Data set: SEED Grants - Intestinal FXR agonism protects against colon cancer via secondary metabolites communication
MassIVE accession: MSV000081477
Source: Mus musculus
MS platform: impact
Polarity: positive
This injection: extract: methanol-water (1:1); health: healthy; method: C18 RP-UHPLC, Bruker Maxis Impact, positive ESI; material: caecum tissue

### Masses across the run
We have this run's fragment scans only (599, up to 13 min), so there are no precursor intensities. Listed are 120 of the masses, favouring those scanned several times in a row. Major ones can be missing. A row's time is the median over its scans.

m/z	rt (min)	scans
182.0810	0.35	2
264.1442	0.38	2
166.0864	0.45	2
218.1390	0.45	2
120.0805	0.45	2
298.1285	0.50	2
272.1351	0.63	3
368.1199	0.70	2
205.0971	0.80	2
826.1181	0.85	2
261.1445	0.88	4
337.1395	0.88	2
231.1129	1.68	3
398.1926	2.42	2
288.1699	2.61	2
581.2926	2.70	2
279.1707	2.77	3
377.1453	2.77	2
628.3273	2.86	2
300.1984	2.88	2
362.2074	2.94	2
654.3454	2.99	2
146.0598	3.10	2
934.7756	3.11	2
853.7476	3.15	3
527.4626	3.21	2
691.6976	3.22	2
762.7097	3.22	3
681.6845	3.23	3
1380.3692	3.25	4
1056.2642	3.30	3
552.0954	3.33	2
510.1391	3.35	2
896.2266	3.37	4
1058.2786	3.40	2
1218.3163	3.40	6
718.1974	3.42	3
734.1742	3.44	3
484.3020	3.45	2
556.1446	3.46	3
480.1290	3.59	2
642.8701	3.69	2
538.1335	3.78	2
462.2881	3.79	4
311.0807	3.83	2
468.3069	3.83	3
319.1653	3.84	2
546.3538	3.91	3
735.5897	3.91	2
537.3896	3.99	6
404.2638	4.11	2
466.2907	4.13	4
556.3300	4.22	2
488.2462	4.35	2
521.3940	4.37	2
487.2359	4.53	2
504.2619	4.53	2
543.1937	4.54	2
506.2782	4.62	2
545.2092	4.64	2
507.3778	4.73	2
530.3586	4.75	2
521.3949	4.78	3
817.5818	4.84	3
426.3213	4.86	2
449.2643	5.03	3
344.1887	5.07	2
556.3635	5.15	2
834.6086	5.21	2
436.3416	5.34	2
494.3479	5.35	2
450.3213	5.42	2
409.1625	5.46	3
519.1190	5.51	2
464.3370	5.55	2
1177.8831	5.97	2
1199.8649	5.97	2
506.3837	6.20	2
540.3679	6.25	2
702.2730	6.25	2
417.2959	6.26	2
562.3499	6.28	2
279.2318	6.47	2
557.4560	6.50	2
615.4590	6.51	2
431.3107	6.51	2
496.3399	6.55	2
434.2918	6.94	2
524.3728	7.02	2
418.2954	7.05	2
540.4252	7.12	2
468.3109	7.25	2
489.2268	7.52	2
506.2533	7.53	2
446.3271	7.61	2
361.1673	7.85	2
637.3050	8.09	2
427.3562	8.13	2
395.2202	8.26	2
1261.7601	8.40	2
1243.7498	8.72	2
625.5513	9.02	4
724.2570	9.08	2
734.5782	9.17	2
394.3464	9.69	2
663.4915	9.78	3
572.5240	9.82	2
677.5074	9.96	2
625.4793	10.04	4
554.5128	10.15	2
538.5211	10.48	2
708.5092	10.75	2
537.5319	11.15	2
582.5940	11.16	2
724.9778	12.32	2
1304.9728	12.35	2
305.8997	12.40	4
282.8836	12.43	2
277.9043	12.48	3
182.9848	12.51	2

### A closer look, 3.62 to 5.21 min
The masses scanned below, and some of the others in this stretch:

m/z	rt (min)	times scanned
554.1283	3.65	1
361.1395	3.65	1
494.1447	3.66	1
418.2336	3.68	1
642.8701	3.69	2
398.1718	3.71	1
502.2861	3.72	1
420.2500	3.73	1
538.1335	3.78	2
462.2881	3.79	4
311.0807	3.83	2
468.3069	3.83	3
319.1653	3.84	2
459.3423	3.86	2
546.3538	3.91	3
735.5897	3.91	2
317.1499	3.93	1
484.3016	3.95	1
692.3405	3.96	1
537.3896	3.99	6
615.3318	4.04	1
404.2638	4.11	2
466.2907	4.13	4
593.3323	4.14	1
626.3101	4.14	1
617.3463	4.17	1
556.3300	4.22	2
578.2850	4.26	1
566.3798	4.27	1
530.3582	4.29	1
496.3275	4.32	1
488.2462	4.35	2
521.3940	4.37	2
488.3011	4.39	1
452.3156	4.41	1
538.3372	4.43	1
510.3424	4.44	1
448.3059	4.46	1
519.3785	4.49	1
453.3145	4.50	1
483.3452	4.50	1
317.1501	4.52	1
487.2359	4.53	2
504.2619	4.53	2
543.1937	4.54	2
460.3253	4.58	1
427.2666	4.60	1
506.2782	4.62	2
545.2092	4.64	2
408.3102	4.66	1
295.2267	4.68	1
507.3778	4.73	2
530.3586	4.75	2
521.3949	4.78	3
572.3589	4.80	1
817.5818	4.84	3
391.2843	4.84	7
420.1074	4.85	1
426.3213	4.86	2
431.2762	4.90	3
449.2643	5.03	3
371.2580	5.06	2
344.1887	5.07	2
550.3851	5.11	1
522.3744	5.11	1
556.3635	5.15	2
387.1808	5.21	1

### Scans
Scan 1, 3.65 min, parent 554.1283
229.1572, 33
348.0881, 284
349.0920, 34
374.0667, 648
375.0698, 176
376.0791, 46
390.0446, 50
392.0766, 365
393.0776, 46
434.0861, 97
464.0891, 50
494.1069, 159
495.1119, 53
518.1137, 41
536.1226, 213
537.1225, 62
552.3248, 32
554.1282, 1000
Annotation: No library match. Formula: undetermined. Mass differences fit C2H4O2 to 494.1069, C6H10O5 to 392.0766.

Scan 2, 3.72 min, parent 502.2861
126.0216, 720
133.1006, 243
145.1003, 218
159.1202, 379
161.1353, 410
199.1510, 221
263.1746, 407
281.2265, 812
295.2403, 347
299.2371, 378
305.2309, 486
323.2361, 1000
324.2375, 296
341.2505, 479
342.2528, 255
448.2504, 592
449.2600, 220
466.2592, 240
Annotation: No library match. Formula: undetermined. Low-mass fragments fit 145.1003 C11H13+, 133.1006 C10H13+.

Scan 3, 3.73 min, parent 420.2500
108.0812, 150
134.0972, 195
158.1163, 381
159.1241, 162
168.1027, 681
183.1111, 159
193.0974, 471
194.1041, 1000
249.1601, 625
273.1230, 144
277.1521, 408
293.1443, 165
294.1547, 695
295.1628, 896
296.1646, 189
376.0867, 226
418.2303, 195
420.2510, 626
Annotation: Ion formula probably C22H34N3O5+. This scan alone may not settle the call.

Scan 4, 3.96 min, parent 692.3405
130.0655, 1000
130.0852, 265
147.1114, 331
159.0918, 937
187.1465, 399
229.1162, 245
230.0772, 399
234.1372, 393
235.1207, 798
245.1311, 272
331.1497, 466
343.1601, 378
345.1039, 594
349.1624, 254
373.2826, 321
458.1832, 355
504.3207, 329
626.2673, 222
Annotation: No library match. Formula: undetermined. Low-mass fragments fit 159.0918 C10H11N2+. Possible markers: 159.0918 (tryptophan immonium).

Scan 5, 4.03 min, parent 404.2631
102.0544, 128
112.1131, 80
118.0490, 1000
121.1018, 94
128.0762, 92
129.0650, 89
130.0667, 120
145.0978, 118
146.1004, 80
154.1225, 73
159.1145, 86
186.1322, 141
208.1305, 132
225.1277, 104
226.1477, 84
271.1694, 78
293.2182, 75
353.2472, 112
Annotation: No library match. Formula: undetermined. Low-mass fragments fit 154.1225 C9H16NO+, 102.0544 C4H8NO2+.

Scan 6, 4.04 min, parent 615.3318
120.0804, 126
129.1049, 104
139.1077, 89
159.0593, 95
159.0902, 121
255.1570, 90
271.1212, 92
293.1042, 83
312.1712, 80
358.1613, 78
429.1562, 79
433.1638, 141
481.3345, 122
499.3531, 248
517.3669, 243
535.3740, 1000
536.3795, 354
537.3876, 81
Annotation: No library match. Formula: undetermined. Mass differences fit SO3 to 535.3740. Low-mass fragments fit 120.0804 C8H10N+.

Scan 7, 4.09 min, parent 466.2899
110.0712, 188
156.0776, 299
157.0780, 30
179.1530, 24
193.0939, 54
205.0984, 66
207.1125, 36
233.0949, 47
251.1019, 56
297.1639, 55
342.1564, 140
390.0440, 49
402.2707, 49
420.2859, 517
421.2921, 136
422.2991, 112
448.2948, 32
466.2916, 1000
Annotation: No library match. Candidate ion formulas, none certain: C24H40N3O6+, score 0.25. Mass differences fit CO2 to 422.2991. Low-mass fragments fit 110.0712 C5H8N3+. Possible markers: 110.0712 (histidine immonium).

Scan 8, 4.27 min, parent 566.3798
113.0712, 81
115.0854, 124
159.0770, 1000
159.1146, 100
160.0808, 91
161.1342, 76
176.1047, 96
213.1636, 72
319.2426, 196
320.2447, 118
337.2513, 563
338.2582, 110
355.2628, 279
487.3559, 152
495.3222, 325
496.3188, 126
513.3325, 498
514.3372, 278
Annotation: Ion C30H52N3O7+, likely [M+H]+ of C30H51N3O7; structure open. Confidence 0.80. Class: Steroids and steroid derivatives.
Peak assignments: 113.0712 C5H9N2O+; 159.0770 C6H11N2O3+; 213.1636 C16H21+; 320.2447 C19H32N2O2+•; 355.2628 C24H35O2+; 495.3222 C30H43N2O4+; 513.3325 C30H45N2O5+ loss of 2 H2O + NH3; 514.3372 C30H46N2O5+•

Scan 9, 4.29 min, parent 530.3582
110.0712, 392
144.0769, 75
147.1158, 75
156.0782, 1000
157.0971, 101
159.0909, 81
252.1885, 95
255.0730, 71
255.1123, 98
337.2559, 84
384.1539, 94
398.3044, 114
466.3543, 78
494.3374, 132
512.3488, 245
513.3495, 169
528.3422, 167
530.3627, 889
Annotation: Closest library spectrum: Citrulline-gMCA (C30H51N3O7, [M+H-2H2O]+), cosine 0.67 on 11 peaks; too weak to name it. Formula: undetermined. Mass differences fit 2 H2O to 494.3374. Low-mass fragments fit 159.0909 C10H11N2+, 157.0971 C7H13N2O2+, 110.0712 C5H8N3+. Possible markers: 110.0712 (histidine immonium).

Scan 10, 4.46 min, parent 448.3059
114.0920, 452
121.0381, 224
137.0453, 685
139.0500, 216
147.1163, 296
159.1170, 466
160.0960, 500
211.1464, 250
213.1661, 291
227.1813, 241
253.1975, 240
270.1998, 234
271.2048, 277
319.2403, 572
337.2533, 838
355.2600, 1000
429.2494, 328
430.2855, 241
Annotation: Ion C26H42NO5+, likely [M+H]+ of C26H41NO5; structure open.

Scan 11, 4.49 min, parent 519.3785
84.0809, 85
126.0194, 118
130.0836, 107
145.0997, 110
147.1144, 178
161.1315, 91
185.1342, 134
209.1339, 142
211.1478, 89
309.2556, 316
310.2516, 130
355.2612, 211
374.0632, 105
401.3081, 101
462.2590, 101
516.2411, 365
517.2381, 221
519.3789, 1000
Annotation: Ion formula probably C30H51N2O5+.

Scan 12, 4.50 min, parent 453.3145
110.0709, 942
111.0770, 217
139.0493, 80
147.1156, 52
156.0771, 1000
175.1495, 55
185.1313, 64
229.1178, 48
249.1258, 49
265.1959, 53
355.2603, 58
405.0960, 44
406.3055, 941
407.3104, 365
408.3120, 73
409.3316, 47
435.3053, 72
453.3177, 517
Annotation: Ion formula probably C24H42N3O5+. What was isolated is the M+1 isotope of that ion. Confidence 0.72.

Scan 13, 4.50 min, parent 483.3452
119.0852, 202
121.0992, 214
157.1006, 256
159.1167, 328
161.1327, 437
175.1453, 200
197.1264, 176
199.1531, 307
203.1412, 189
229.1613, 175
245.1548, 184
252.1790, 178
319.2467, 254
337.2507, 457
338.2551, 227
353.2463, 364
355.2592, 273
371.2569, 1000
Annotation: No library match. Formula: undetermined. Low-mass fragments fit 161.1327 C12H17+, 159.1167 C12H15+, 157.1006 C12H13+, 119.0852 C9H11+.

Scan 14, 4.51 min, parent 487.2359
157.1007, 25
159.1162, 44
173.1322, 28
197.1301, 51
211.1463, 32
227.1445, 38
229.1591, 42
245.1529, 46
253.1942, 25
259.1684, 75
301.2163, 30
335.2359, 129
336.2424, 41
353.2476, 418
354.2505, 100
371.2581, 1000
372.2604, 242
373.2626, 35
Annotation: Ion C24H39O8S+, likely [M+H]+ of C24H38O8S; structure open.

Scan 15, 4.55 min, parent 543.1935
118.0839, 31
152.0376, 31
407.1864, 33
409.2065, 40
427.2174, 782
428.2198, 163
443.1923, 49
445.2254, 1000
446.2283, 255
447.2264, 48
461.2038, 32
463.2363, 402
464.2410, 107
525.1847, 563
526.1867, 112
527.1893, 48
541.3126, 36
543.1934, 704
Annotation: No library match. Candidate ion formulas, none certain: C23H35N4O7S2+, score 0.17. Mass differences fit SO3 to 463.2363.

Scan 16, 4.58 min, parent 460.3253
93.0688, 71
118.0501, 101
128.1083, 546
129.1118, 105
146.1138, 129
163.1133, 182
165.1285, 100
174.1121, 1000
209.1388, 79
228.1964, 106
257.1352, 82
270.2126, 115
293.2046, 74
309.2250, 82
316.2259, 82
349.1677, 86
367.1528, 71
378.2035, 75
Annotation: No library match. Formula: undetermined. Low-mass fragments fit 174.1121 C8H16NO3+, 118.0501 C4H8NO3+.

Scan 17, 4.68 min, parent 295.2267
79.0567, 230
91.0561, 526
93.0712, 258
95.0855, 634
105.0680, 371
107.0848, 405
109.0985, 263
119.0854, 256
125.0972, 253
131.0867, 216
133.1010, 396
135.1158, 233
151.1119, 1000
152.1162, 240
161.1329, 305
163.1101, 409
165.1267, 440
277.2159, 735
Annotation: Ion formula C18H31O3+; adduct and structure open.

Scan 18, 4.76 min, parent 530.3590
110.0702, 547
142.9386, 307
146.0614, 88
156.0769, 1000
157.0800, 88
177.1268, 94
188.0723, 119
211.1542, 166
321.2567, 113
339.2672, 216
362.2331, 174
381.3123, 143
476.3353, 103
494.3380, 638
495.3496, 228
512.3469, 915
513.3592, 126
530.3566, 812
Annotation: [M+H]+ of C30H47N3O5; a weak lead is His-CDCA, CC(CCC(=O)NC(Cc1cnc[nH]1)C(=O)O)C1CCC2C3C(O)CC4CC(O)CCC4(C)C3CCC12C or something close to it. Confidence 0.56. Class: Steroids and steroid derivatives.
Peak assignments: 110.0702 C5H8N3+; 156.0769 C6H10N3O2+; 177.1268 C12H17O+; 321.2567 C24H33+; 339.2672 C24H35O+; 362.2331 C21H32NO4+; 381.3123 C25H39N3+•; 476.3353 C28H46NO5+ loss of C2H2N2; 494.3380 C30H44N3O3+ loss of 2 H2O; 512.3469 C30H46N3O4+ loss of H2O; 530.3566 C30H48N3O5+ (precursor)

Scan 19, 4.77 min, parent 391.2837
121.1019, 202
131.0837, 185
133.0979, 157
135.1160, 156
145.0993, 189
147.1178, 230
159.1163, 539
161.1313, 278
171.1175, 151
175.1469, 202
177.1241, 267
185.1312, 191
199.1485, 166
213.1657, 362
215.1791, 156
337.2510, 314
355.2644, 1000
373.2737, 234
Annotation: Ion formula C24H39O4+; adduct and structure open.

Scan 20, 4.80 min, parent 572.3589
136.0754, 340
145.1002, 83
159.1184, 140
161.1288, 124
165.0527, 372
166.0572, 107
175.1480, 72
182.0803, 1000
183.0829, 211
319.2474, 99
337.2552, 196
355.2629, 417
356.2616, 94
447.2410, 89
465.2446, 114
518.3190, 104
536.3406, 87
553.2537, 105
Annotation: Ion C33H50NO7+, likely [M+H]+ of C33H49NO7; structure open. Confidence 0.79. Class: Steroids and steroid derivatives.
Peak assignments: 136.0754 C8H10NO+; 145.1002 C11H13+; 175.1480 C13H19+; 182.0803 C9H12NO3+; 319.2474 C17H35O5+; 355.2629 C24H35O2+

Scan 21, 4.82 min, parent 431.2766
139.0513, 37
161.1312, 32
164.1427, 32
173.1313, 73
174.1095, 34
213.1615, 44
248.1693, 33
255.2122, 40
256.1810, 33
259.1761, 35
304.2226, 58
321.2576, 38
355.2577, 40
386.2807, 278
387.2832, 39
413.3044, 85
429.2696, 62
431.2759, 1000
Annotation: Ion formula probably C24H40NaO5+.

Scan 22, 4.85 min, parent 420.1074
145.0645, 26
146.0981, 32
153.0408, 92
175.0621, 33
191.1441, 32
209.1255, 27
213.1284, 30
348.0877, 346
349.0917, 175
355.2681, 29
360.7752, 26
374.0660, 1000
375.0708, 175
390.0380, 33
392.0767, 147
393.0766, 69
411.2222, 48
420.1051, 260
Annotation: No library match. Formula: undetermined. Mass differences fit C2H4 to 392.0767, C2H6O to 374.0660.

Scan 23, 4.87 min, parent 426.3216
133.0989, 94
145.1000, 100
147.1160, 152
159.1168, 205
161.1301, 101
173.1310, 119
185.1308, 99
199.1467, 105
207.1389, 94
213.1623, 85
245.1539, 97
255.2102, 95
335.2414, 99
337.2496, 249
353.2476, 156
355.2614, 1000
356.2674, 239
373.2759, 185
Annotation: [M+NH4]+ of C24H40O5; a weak lead is cholic acid, CC(CCC(=O)O)C1CCC2C3C(O)CC4CC(O)CCC4(C)C3CC(O)C12C or something close to it. Confidence 0.54. Class: Steroids and steroid derivatives. This scan alone may not settle the call.
Peak assignments: 145.1000 C11H13+; 147.1160 C11H15+; 159.1168 C12H15+; 355.2614 C24H35O2+
Ranked candidates for C24H40O5 [M+NH4]+: 0.35 cholic acid, CC(CCC(=O)O)C1CCC2C3C(O)CC4CC(O)CCC4(C)C3CC(O)C12C; 0.20 Muricholic acid, CC(CCC(=O)O)C1CCC2C3C(O)C(O)C4CC(O)CCC4(C)C3CCC12C; 0.05 1,3,12-Trihydroxycholan-24-oic acid, CC(CCC(=O)O)C1CCC2C3CCC4CC(O)CC(O)C4(C)C3CC(O)C12C; 0.40 none of these

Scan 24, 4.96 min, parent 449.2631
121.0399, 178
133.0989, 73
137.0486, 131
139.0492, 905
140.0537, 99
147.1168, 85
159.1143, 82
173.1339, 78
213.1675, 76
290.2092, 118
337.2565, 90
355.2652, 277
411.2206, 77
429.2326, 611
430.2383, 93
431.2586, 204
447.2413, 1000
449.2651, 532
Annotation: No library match. Formula: undetermined. Low-mass fragments fit 147.1168 C11H15+.

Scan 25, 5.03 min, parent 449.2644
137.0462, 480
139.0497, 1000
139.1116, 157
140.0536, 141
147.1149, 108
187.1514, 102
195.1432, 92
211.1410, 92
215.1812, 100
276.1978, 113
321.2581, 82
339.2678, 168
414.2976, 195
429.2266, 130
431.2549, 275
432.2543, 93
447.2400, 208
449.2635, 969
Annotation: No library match. Formula: undetermined. Low-mass fragments fit 139.1116 C9H15O+, 139.0497 C6H7N2O2+.

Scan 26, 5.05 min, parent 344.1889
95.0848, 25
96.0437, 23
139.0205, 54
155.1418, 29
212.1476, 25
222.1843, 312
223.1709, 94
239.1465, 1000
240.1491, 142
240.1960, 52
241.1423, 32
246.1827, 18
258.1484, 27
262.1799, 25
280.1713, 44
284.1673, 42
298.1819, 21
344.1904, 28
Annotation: Ion formula probably C17H30NO4S+. Confidence 0.57.
Peak assignments: 139.0205 C7H7OS+; 222.1843 C14H24NO+; 239.1465 C14H23OS+; 240.1960 C14H26NO2+; 284.1673 C15H26NO2S+ loss of C2H4O2; 344.1904 C17H30NO4S+ (precursor)

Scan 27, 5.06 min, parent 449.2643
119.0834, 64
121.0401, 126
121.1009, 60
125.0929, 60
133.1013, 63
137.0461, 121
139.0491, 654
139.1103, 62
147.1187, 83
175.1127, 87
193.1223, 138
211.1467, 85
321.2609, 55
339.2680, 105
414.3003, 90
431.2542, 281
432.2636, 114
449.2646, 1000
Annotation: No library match. Formula: undetermined. Mass differences fit H2O to 431.2542. Low-mass fragments fit 133.1013 C10H13+, 121.1009 C9H13+.

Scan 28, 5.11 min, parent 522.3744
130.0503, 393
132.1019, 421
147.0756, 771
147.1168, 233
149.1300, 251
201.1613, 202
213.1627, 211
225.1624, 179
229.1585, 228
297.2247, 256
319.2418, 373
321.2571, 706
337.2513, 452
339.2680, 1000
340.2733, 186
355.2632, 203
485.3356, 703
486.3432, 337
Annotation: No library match. Formula: undetermined. Low-mass fragments fit 147.1168 C11H15+, 147.0756 C5H11N2O3+, 132.1019 C6H14NO2+.

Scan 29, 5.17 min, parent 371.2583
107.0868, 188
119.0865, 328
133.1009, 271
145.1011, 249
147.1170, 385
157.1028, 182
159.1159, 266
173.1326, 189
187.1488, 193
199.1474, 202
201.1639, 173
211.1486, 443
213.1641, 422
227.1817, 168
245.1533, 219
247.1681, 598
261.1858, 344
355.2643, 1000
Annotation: Ion C24H35O3+, likely [M+H-2H2O]+ of C24H38O5; structure open. Confidence 0.88. Class: Steroids and steroid derivatives.
Peak assignments: 133.1009 C10H13+; 145.1011 C11H13+; 147.1170 C11H15+; 159.1159 C12H15+; 173.1326 C13H17+; 199.1474 C15H19+; 201.1639 C15H21+; 211.1486 C16H19+; 213.1641 C16H21+; 245.1533 C16H21O2+; 247.1681 C16H23O2+

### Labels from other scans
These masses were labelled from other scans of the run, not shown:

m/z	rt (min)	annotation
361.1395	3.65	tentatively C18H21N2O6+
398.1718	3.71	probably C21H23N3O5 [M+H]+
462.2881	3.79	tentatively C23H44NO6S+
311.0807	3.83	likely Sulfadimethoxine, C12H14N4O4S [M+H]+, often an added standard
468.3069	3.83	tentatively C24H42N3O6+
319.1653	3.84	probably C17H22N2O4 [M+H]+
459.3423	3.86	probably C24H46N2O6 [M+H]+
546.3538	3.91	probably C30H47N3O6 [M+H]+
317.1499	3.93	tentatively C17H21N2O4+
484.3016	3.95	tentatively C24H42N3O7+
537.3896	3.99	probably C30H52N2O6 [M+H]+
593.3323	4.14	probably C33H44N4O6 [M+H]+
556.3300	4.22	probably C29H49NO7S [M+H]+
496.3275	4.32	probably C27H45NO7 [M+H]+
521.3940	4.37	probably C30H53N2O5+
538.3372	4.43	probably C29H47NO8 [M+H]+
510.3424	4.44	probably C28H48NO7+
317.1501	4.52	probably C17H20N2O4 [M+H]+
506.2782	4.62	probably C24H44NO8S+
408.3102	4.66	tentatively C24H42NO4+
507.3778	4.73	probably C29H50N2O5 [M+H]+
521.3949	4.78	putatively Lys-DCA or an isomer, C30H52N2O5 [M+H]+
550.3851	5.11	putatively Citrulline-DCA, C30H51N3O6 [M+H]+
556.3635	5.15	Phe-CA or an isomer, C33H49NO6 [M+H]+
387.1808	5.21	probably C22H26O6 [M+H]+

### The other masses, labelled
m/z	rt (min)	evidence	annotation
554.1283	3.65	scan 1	unassigned
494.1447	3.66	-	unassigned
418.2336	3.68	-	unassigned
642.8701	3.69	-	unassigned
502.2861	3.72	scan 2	unassigned
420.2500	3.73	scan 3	tentatively C22H34N3O5+
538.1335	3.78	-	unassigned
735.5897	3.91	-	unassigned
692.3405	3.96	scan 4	unassigned
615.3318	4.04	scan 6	unassigned
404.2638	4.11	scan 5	unassigned
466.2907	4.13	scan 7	unassigned
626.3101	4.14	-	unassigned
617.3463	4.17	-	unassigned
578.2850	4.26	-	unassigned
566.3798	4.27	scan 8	probably C30H51N3O7 [M+H]+
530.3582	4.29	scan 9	unassigned
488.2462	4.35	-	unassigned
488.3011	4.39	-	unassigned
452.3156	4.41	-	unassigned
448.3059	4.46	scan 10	probably C26H41NO5 [M+H]+
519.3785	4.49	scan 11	tentatively C30H51N2O5+
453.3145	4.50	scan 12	perhaps an isotope peak of C24H42N3O5+
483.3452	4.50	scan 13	unassigned
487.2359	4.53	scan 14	probably C24H38O8S [M+H]+
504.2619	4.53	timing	probably [M+NH4]+ of the molecule that gives 487.2359 (C24H38O8S)
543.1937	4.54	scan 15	unassigned
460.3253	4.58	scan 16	unassigned
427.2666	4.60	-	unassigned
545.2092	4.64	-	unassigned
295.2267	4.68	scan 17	probably C18H31O3+
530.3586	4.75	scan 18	tentatively His-CDCA or an isomer, C30H47N3O5 [M+H]+
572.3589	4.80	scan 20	probably C33H49NO7 [M+H]+
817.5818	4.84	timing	probably [2M+H]+ of the molecule that gives 426.3213 (tentatively cholic acid or an isomer)
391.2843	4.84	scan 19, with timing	probably [M+H-H2O]+ of the molecule that gives 426.3213 (tentatively cholic acid or an isomer)
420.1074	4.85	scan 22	unassigned
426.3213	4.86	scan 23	tentatively cholic acid or an isomer, C24H40O5 [M+NH4]+
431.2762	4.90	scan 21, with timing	probably [M+Na]+ of the molecule that gives 426.3213 (tentatively cholic acid or an isomer)
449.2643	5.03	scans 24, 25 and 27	unassigned
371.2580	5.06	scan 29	probably C24H38O5 [M+H-2H2O]+
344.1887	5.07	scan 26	tentatively C17H30NO4S+
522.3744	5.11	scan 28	unassigned

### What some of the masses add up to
- At 4.53 min, 2 masses probably come from one molecule, C24H38O8S: 487.2359 [M+H]+ and 504.2619 [M+NH4]+.
- At 4.86 min, 4 masses probably come from one molecule, tentatively cholic acid or an isomer (C24H40O5): 426.3213 [M+NH4]+, 431.2762 [M+Na]+, 391.2843 [M+H-H2O]+ and 817.5818 [2M+H]+.